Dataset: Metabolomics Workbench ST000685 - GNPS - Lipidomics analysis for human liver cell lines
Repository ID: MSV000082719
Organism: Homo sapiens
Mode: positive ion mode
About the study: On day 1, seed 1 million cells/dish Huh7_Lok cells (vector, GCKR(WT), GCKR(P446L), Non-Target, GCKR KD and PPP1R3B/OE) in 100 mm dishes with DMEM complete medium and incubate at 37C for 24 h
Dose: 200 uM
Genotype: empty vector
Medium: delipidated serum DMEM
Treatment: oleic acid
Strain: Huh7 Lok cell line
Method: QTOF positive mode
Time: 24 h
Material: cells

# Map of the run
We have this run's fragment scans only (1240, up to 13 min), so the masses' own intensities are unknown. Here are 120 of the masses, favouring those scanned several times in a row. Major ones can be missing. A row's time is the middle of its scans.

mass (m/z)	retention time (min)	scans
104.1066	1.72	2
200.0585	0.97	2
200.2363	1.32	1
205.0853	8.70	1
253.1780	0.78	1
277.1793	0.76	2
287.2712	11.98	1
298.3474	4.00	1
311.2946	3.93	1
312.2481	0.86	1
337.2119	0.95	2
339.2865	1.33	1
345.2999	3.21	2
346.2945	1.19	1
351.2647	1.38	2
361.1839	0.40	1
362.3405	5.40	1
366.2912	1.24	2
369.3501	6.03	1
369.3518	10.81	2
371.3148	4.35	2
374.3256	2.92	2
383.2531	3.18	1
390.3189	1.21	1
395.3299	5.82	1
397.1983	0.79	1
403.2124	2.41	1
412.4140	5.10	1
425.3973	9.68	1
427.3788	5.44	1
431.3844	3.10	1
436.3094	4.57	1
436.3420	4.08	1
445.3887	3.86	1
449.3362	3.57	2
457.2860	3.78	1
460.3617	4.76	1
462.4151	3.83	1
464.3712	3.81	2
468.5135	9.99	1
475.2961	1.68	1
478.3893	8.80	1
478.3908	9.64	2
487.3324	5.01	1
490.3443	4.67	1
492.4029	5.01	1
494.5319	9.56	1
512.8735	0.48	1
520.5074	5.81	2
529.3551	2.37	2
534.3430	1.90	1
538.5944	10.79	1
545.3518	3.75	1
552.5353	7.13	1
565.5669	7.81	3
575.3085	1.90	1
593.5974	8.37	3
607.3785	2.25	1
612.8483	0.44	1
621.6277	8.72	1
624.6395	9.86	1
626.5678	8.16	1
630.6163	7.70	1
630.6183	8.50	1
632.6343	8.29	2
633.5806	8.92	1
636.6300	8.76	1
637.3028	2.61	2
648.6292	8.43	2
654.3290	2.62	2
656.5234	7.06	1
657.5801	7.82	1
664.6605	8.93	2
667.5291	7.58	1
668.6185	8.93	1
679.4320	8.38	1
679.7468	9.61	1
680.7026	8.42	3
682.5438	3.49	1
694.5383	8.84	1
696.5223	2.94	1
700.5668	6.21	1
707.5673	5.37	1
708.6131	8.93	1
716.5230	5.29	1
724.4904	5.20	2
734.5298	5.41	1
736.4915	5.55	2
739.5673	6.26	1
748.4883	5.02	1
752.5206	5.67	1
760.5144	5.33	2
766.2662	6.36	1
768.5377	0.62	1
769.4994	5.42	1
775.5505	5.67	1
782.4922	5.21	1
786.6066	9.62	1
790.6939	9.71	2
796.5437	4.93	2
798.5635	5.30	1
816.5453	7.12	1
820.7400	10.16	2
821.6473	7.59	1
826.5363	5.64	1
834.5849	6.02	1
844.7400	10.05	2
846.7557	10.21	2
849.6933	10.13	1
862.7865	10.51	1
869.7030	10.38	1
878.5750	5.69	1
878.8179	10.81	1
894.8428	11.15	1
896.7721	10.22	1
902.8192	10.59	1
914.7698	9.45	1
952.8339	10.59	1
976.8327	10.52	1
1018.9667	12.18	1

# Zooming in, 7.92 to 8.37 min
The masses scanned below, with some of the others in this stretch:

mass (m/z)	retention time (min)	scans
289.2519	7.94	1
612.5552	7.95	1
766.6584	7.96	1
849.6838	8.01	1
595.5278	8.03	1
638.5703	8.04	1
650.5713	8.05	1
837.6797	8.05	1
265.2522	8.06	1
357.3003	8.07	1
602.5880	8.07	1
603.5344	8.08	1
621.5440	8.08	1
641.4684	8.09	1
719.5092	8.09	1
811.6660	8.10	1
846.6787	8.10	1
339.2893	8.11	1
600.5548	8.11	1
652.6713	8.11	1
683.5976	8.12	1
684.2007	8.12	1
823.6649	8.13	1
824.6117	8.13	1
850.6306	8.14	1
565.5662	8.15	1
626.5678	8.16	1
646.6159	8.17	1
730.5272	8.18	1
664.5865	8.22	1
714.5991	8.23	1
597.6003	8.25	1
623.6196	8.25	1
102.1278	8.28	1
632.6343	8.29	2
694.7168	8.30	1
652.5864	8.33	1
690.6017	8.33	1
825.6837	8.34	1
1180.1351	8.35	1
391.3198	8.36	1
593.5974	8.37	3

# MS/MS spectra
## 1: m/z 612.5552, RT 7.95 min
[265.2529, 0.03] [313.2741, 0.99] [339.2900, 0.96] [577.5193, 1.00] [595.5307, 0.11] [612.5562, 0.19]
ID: DG 16:0_18:1, C37H70O5, [M+NH4]+; diacylglycerol by its class-specific fragments.
Peak formulas, by exact mass:
- 612.5562 C37H74NO5+ (precursor)
- 595.5307 C37H71O5+
- 577.5193 C37H69O4+
- 339.2900 C21H39O3+
- 313.2741 C19H37O3+

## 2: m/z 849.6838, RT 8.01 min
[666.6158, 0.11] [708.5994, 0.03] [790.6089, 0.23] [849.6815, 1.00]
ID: [M+Na]+ of SM 43:2;O2, C48H95N2O6P. Estimated probability 0.96.
Peak formulas, by exact mass:
- 849.6815 C48H95N2NaO6P+ (precursor)
- 790.6089 C45H86NNaO6P+

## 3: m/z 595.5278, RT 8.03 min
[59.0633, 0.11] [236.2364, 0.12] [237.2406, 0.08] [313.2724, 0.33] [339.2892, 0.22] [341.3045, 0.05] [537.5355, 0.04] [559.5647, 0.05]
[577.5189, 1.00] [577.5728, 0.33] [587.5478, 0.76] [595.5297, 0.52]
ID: Comes out with scan 1, and the two masses fit one molecule, C37H70O5, as [M+NH4]+ there and [M+H]+ here. The ion is then C37H71O5+.
Peak formulas, by exact mass:
- 595.5297 C37H71O5+ (precursor)
- 577.5189 C37H69O4+
- 341.3045 C21H41O3+
- 339.2892 C21H39O3+
- 313.2724 C19H37O3+

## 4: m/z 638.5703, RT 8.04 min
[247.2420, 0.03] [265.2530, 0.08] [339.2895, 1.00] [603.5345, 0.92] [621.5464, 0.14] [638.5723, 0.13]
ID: The fragments point to diacylglycerol: DG 18:1_18:1, C39H72O5, [M+NH4]+.
Peak formulas, by exact mass:
- 638.5723 C39H76NO5+ (precursor)
- 621.5464 C39H73O5+
- 603.5345 C39H71O4+
- 339.2895 C21H39O3+
- 265.2530 C18H33O+

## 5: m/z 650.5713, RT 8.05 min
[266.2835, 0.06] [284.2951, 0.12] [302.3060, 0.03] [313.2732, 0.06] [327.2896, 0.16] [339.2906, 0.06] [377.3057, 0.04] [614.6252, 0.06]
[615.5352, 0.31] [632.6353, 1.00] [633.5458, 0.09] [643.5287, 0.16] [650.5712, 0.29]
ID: Composition C40H76NO5+; not identified further. This scan alone may not settle the call.

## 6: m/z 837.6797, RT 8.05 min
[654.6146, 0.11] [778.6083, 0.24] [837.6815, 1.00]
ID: C47H95N2NaO6P+; most likely C47H95N2O6P as [M+Na]+. No structure assigned. Estimated probability 0.92. Class: Sphingolipids.
Peak formulas, by exact mass:
- 837.6815 C47H95N2NaO6P+ (precursor)
- 778.6083 C44H86NNaO6P+

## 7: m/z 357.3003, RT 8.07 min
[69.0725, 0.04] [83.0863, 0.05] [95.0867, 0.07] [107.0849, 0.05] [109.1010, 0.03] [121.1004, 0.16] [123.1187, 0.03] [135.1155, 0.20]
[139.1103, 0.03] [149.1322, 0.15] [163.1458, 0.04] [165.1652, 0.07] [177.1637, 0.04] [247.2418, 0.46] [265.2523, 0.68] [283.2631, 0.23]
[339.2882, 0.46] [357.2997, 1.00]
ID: C21H40O4, seen as [M+H]+: MG 18:1.
Peak formulas, by exact mass:
- 357.2997 C21H41O4+ (precursor)
- 339.2882 C21H39O3+
- 283.2631 C18H35O2+
- 265.2523 C18H33O+
- 247.2418 C18H31+
- 177.1637 C13H21+
- 149.1322 C11H17+
- 139.1103 C9H15O+
- 135.1155 C10H15+
- 121.1004 C9H13+
- 109.1010 C8H13+
- 107.0849 C8H11+
- 95.0867 C7H11+
- 83.0863 C6H11+

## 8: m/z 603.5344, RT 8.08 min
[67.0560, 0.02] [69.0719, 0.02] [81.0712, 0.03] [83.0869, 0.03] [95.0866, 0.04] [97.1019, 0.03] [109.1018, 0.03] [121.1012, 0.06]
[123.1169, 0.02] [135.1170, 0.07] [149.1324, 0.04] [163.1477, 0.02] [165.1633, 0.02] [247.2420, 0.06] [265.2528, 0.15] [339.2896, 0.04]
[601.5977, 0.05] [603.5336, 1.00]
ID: C39H71O4+; most likely C39H72O5 as [M+H-H2O]+. No structure assigned. Estimated probability 0.92. Class: Glycerolipids.
Peak formulas, by exact mass:
- 603.5336 C39H71O4+ (precursor)
- 339.2896 C21H39O3+
- 265.2528 C18H33O+
- 247.2420 C18H31+
- 165.1633 C12H21+
- 163.1477 C12H19+
- 149.1324 C11H17+
- 135.1170 C10H15+
- 123.1169 C9H15+
- 121.1012 C9H13+
- 109.1018 C8H13+
- 97.1019 C7H13+
- 95.0866 C7H11+

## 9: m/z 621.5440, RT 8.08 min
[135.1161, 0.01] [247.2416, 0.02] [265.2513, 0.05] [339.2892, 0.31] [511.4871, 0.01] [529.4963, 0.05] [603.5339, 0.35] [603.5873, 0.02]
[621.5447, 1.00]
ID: Comes out with scan 4, and the two masses fit one molecule, C39H72O5, as [M+NH4]+ there and [M+H]+ here. That would make the ion C39H73O5+.
Peak formulas, by exact mass:
- 603.5339 C39H71O4+
- 529.4963 C36H65O2+
- 339.2892 C21H39O3+
- 265.2513 C18H33O+
- 247.2416 C18H31+

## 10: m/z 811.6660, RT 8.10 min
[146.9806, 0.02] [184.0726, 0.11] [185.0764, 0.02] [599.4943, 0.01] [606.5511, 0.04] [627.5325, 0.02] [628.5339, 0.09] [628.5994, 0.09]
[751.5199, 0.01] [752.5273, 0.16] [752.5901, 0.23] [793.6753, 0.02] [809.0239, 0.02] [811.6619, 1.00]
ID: [M+Na]+ of SM 40:0;O2, C45H93N2O6P. This ion alone may not settle the call. Estimated probability 0.90.
Peak formulas, by exact mass:
- 811.6619 C45H93N2NaO6P+ (precursor)
- 752.5901 C42H84NNaO6P+

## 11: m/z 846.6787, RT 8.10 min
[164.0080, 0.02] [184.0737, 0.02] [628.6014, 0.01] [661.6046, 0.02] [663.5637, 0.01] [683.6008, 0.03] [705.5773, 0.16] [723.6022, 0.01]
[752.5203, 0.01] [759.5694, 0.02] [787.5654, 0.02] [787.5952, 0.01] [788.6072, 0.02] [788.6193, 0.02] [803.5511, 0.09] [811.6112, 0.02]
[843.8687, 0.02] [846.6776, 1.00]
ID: Ion formula probably C49H94NNaO6P+. This ion alone may not settle the call. Estimated probability 0.66.
Peak formulas, by exact mass:
- 846.6776 C49H94NNaO6P+ (precursor)
- 787.5952 C46H85NaO6P+
- 759.5694 C44H81NaO6P+
- 164.0080 C2H8NNaO4P+

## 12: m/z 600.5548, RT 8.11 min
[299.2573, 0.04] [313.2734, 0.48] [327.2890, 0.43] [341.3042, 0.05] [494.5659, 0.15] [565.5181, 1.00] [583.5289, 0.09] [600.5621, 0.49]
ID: diacylglycerol; DG 16:0_17:0; C36H70O5; [M+NH4]+.
Peak formulas, by exact mass:
- 600.5621 C36H74NO5+ (precursor)
- 583.5289 C36H71O5+
- 565.5181 C36H69O4+
- 494.5659 C34H72N+
- 341.3042 C21H41O3+
- 327.2890 C20H39O3+
- 313.2734 C19H37O3+

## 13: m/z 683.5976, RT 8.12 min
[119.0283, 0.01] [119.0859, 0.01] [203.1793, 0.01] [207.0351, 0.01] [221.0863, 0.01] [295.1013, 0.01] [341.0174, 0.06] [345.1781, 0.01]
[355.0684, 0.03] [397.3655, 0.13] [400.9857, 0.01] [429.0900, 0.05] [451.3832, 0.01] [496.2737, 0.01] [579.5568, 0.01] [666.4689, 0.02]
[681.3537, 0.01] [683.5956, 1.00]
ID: Reads as siloxane background ion. Estimated probability 0.95.

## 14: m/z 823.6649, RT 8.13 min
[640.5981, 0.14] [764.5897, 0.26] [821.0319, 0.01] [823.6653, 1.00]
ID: C46H93N2NaO6P+; most likely C46H93N2O6P as [M+Na]+. No structure assigned. Estimated probability 0.99. Class: Sphingolipids.
Peak formulas, by exact mass:
- 823.6653 C46H93N2NaO6P+ (precursor)
- 764.5897 C43H84NNaO6P+

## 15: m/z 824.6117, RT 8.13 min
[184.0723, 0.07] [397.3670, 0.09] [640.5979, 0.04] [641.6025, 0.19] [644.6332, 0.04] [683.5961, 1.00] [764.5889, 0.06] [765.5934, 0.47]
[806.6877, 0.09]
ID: Composition C47H87NO8P+; not identified further. Estimated probability 0.96. Class: Glycerophospholipids.
Peak formulas, by exact mass:
- 764.5889 C45H83NO6P+
- 683.5961 C45H79O4+
- 644.6332 C43H82NO2+
- 397.3670 C25H49O3+
- 184.0723 C5H15NO4P+

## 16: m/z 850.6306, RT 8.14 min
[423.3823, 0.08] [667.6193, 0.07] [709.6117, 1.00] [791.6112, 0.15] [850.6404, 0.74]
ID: phosphatidylethanolamine; PE 44:5; C49H88NO8P; [M+H]+.
Peak formulas, by exact mass:
- 850.6404 C49H89NO8P+ (precursor)
- 709.6117 C47H81O4+
- 423.3823 C27H51O3+

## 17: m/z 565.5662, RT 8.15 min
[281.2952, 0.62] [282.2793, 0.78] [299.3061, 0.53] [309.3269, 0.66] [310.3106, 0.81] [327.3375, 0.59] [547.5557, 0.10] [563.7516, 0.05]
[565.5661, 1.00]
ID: Tentatively N-[2-(hexadecanoylamino)ethyl]octadecanamide, CCCCCCCCCCCCCCCCCC(=O)NCCNC(=O)CCCCCCCCCCCCCCC or a related isomer (C36H72N2O2, [M+H]+). Estimated probability 0.57. Class: Fatty Acyls.
Peak formulas, by exact mass:
- 565.5661 C36H73N2O2+ (precursor)
- 547.5557 C36H71N2O+
- 327.3375 C20H43N2O+
- 310.3106 C20H40NO+
- 309.3269 C20H41N2+
- 299.3061 C18H39N2O+
- 282.2793 C18H36NO+
- 281.2952 C18H37N2+

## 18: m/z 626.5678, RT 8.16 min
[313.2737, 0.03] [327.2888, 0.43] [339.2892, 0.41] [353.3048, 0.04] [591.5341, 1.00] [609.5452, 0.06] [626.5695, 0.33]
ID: C38H76NO5+; most likely C38H72O5 as [M+NH4]+. No structure assigned. Estimated probability 1.00. Class: Glycerolipids.
Peak formulas, by exact mass:
- 626.5695 C38H76NO5+ (precursor)
- 609.5452 C38H73O5+
- 591.5341 C38H71O4+
- 339.2892 C21H39O3+
- 327.2888 C20H39O3+

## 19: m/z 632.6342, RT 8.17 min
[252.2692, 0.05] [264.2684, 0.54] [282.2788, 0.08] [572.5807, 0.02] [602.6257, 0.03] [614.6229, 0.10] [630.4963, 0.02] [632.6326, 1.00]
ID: Level 3: Cer 18:1;O2/24:0 | C42H83NO3 | [M+H-H2O]+.
Peak formulas, by exact mass:
- 632.6326 C42H82NO2+ (precursor)
- 614.6229 C42H80NO+
- 602.6257 C41H80NO+
- 572.5807 C39H74NO+
- 282.2788 C18H36NO+
- 264.2684 C18H34N+
- 252.2692 C17H34N+

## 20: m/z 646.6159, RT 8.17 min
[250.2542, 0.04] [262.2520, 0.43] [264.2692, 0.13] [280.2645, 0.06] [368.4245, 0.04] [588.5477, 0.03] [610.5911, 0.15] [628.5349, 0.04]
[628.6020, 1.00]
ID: C42H80NO3+; most likely C42H79NO3 as [M+H]+. No structure assigned. Estimated probability 0.99. Class: Sphingolipids.
Peak formulas, by exact mass:
- 628.6020 C42H78NO2+
- 610.5911 C42H76NO+
- 280.2645 C18H34NO+
- 264.2692 C18H34N+
- 262.2520 C18H32N+
- 250.2542 C17H32N+

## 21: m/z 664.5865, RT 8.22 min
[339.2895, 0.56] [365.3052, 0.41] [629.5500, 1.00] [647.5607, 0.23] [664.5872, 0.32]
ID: DG 18:1_20:2, C41H74O5, [M+NH4]+; diacylglycerol by its class-specific fragments. Double-bond positions are not determined.
Peak formulas, by exact mass:
- 664.5872 C41H78NO5+ (precursor)
- 647.5607 C41H75O5+
- 629.5500 C41H73O4+
- 365.3052 C23H41O3+
- 339.2895 C21H39O3+

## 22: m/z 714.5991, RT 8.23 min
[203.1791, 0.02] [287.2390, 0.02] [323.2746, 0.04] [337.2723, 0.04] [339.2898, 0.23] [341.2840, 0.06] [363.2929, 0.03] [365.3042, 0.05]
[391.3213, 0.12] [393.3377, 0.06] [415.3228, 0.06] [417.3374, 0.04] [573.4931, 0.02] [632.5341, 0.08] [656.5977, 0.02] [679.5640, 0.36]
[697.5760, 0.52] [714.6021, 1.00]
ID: Fragments are those of a diacylglycerol. Mass fits DG 42:6, C45H76O5, as [M+NH4]+.
Peak formulas, by exact mass:
- 714.6021 C45H80NO5+ (precursor)
- 697.5760 C45H77O5+
- 679.5640 C45H75O4+
- 632.5341 C43H70NO2+
- 417.3374 C27H45O3+
- 415.3228 C27H43O3+
- 393.3377 C25H45O3+
- 391.3213 C25H43O3+
- 365.3042 C23H41O3+
- 341.2840 C24H37O+
- 339.2898 C21H39O3+
- 337.2723 C21H37O3+
- 323.2746 C24H35+
- 287.2390 C20H31O+

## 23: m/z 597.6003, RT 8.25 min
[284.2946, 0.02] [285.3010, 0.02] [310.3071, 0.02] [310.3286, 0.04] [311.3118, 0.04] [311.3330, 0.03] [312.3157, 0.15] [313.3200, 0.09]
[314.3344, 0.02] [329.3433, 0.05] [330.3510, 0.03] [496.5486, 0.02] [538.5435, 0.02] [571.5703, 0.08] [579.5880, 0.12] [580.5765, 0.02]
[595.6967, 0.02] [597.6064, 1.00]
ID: Mass differences fit NH3 to 580.5765, H2O to 579.5880.

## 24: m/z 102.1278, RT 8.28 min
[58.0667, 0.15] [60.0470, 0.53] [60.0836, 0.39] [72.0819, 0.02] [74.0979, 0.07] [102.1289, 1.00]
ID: Ion formula probably C6H16N+.

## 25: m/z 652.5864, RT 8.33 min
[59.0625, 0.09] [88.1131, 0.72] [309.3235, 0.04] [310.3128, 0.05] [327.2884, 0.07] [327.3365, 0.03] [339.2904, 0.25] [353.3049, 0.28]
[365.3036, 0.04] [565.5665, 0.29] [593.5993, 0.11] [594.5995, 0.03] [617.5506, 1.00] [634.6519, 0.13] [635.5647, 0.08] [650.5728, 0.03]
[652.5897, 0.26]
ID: Composition C40H78NO5+; not identified further. Estimated probability 0.99. Class: Glycerolipids.
Peak formulas, by exact mass:
- 652.5897 C40H78NO5+ (precursor)
- 635.5647 C40H75O5+
- 617.5506 C40H73O4+
- 365.3036 C23H41O3+
- 353.3049 C22H41O3+
- 339.2904 C21H39O3+
- 327.2884 C20H39O3+

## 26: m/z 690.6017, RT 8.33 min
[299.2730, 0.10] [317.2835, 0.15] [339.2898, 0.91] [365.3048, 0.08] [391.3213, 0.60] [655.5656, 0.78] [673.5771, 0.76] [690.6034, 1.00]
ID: The fragments point to diacylglycerol: DG 18:1_22:3, C43H76O5, [M+NH4]+. Chain lengths come from the fragments; sn-positions and double-bond positions are open.
Peak formulas, by exact mass:
- 690.6034 C43H80NO5+ (precursor)
- 673.5771 C43H77O5+
- 655.5656 C43H75O4+
- 391.3213 C25H43O3+
- 365.3048 C23H41O3+
- 339.2898 C21H39O3+
- 317.2835 C22H37O+
- 299.2730 C22H35+

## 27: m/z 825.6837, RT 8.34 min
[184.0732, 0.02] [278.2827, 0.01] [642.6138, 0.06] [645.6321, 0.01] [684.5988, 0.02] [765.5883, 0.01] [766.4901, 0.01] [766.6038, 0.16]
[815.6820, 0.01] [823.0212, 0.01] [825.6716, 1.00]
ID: Probably SM 41:0;O2, C46H95N2O6P, as [M+Na]+. Estimated probability 0.86.
Peak formulas, by exact mass:
- 825.6716 C46H95N2NaO6P+ (precursor)
- 766.6038 C43H86NNaO6P+

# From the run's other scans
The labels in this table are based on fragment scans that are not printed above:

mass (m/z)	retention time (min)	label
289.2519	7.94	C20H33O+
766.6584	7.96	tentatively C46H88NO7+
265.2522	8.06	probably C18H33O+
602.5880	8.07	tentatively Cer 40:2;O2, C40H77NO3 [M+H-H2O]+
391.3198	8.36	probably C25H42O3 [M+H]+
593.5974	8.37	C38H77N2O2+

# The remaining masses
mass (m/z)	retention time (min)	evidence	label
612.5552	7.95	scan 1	DG 16:0_18:1, C37H70O5 [M+NH4]+
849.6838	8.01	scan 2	SM 43:2;O2, C48H95N2O6P [M+Na]+
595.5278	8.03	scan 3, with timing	probably [M+H]+ of the molecule that gives 612.5552 (DG 16:0_18:1)
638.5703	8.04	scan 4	DG 18:1_18:1, C39H72O5 [M+NH4]+
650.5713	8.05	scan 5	probably C40H76NO5+
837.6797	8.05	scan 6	probably C47H95N2O6P [M+Na]+
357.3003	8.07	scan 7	putatively MG 18:1, C21H40O4 [M+H]+
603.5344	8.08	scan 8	probably C39H72O5 [M+H-H2O]+
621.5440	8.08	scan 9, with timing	probably [M+H]+ of the molecule that gives 638.5703 (DG 18:1_18:1)
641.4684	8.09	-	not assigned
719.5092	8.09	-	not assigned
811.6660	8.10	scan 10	likely SM 40:0;O2, C45H93N2O6P [M+Na]+
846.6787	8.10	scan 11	tentatively C49H94NNaO6P+
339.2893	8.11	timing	probably [M+H-H2O]+ of the molecule that gives 357.3003 (putatively MG 18:1)
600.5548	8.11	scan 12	DG 16:0_17:0, C36H70O5 [M+NH4]+
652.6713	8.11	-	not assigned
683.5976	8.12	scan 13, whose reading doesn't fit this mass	not assigned
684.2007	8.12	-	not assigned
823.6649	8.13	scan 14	probably C46H93N2O6P [M+Na]+
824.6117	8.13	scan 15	C47H87NO8P+
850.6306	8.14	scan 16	PE 44:5, C49H88NO8P [M+H]+
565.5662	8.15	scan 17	tentatively N-[2-(hexadecanoylamino)ethyl]octadecanamide or an isomer, C36H72N2O2 [M+H]+, usually a lab contaminant
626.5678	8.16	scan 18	probably C38H72O5 [M+NH4]+
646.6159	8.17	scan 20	probably C42H79NO3 [M+H]+
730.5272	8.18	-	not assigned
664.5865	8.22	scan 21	DG 18:1_20:2, C41H74O5 [M+NH4]+
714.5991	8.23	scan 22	DG 42:6, C45H76O5 [M+NH4]+
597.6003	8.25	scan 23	not assigned
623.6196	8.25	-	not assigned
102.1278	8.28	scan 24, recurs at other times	tentatively C6H16N+ (perhaps background, or a peak's tail)
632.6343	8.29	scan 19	Cer 18:1;O2/24:0, C42H83NO3 [M+H-H2O]+
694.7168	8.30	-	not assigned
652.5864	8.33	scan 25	C40H78NO5+
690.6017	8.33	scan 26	DG 18:1_22:3, C43H76O5 [M+NH4]+
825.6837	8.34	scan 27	likely SM 41:0;O2, C46H95N2O6P [M+Na]+
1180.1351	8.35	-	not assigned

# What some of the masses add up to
- At 7.95 min, 2 masses probably come from one molecule, DG 16:0_18:1 (C37H70O5): 612.5552 [M+NH4]+ and 595.5278 [M+H]+.
- At 8.04 min, 2 masses probably come from one molecule, DG 18:1_18:1 (C39H72O5): 638.5703 [M+NH4]+ and 621.5440 [M+H]+.
- At 8.07 min, 2 masses probably come from one molecule, putatively MG 18:1 (C21H40O4): 357.3003 [M+H]+ and 339.2893 [M+H-H2O]+.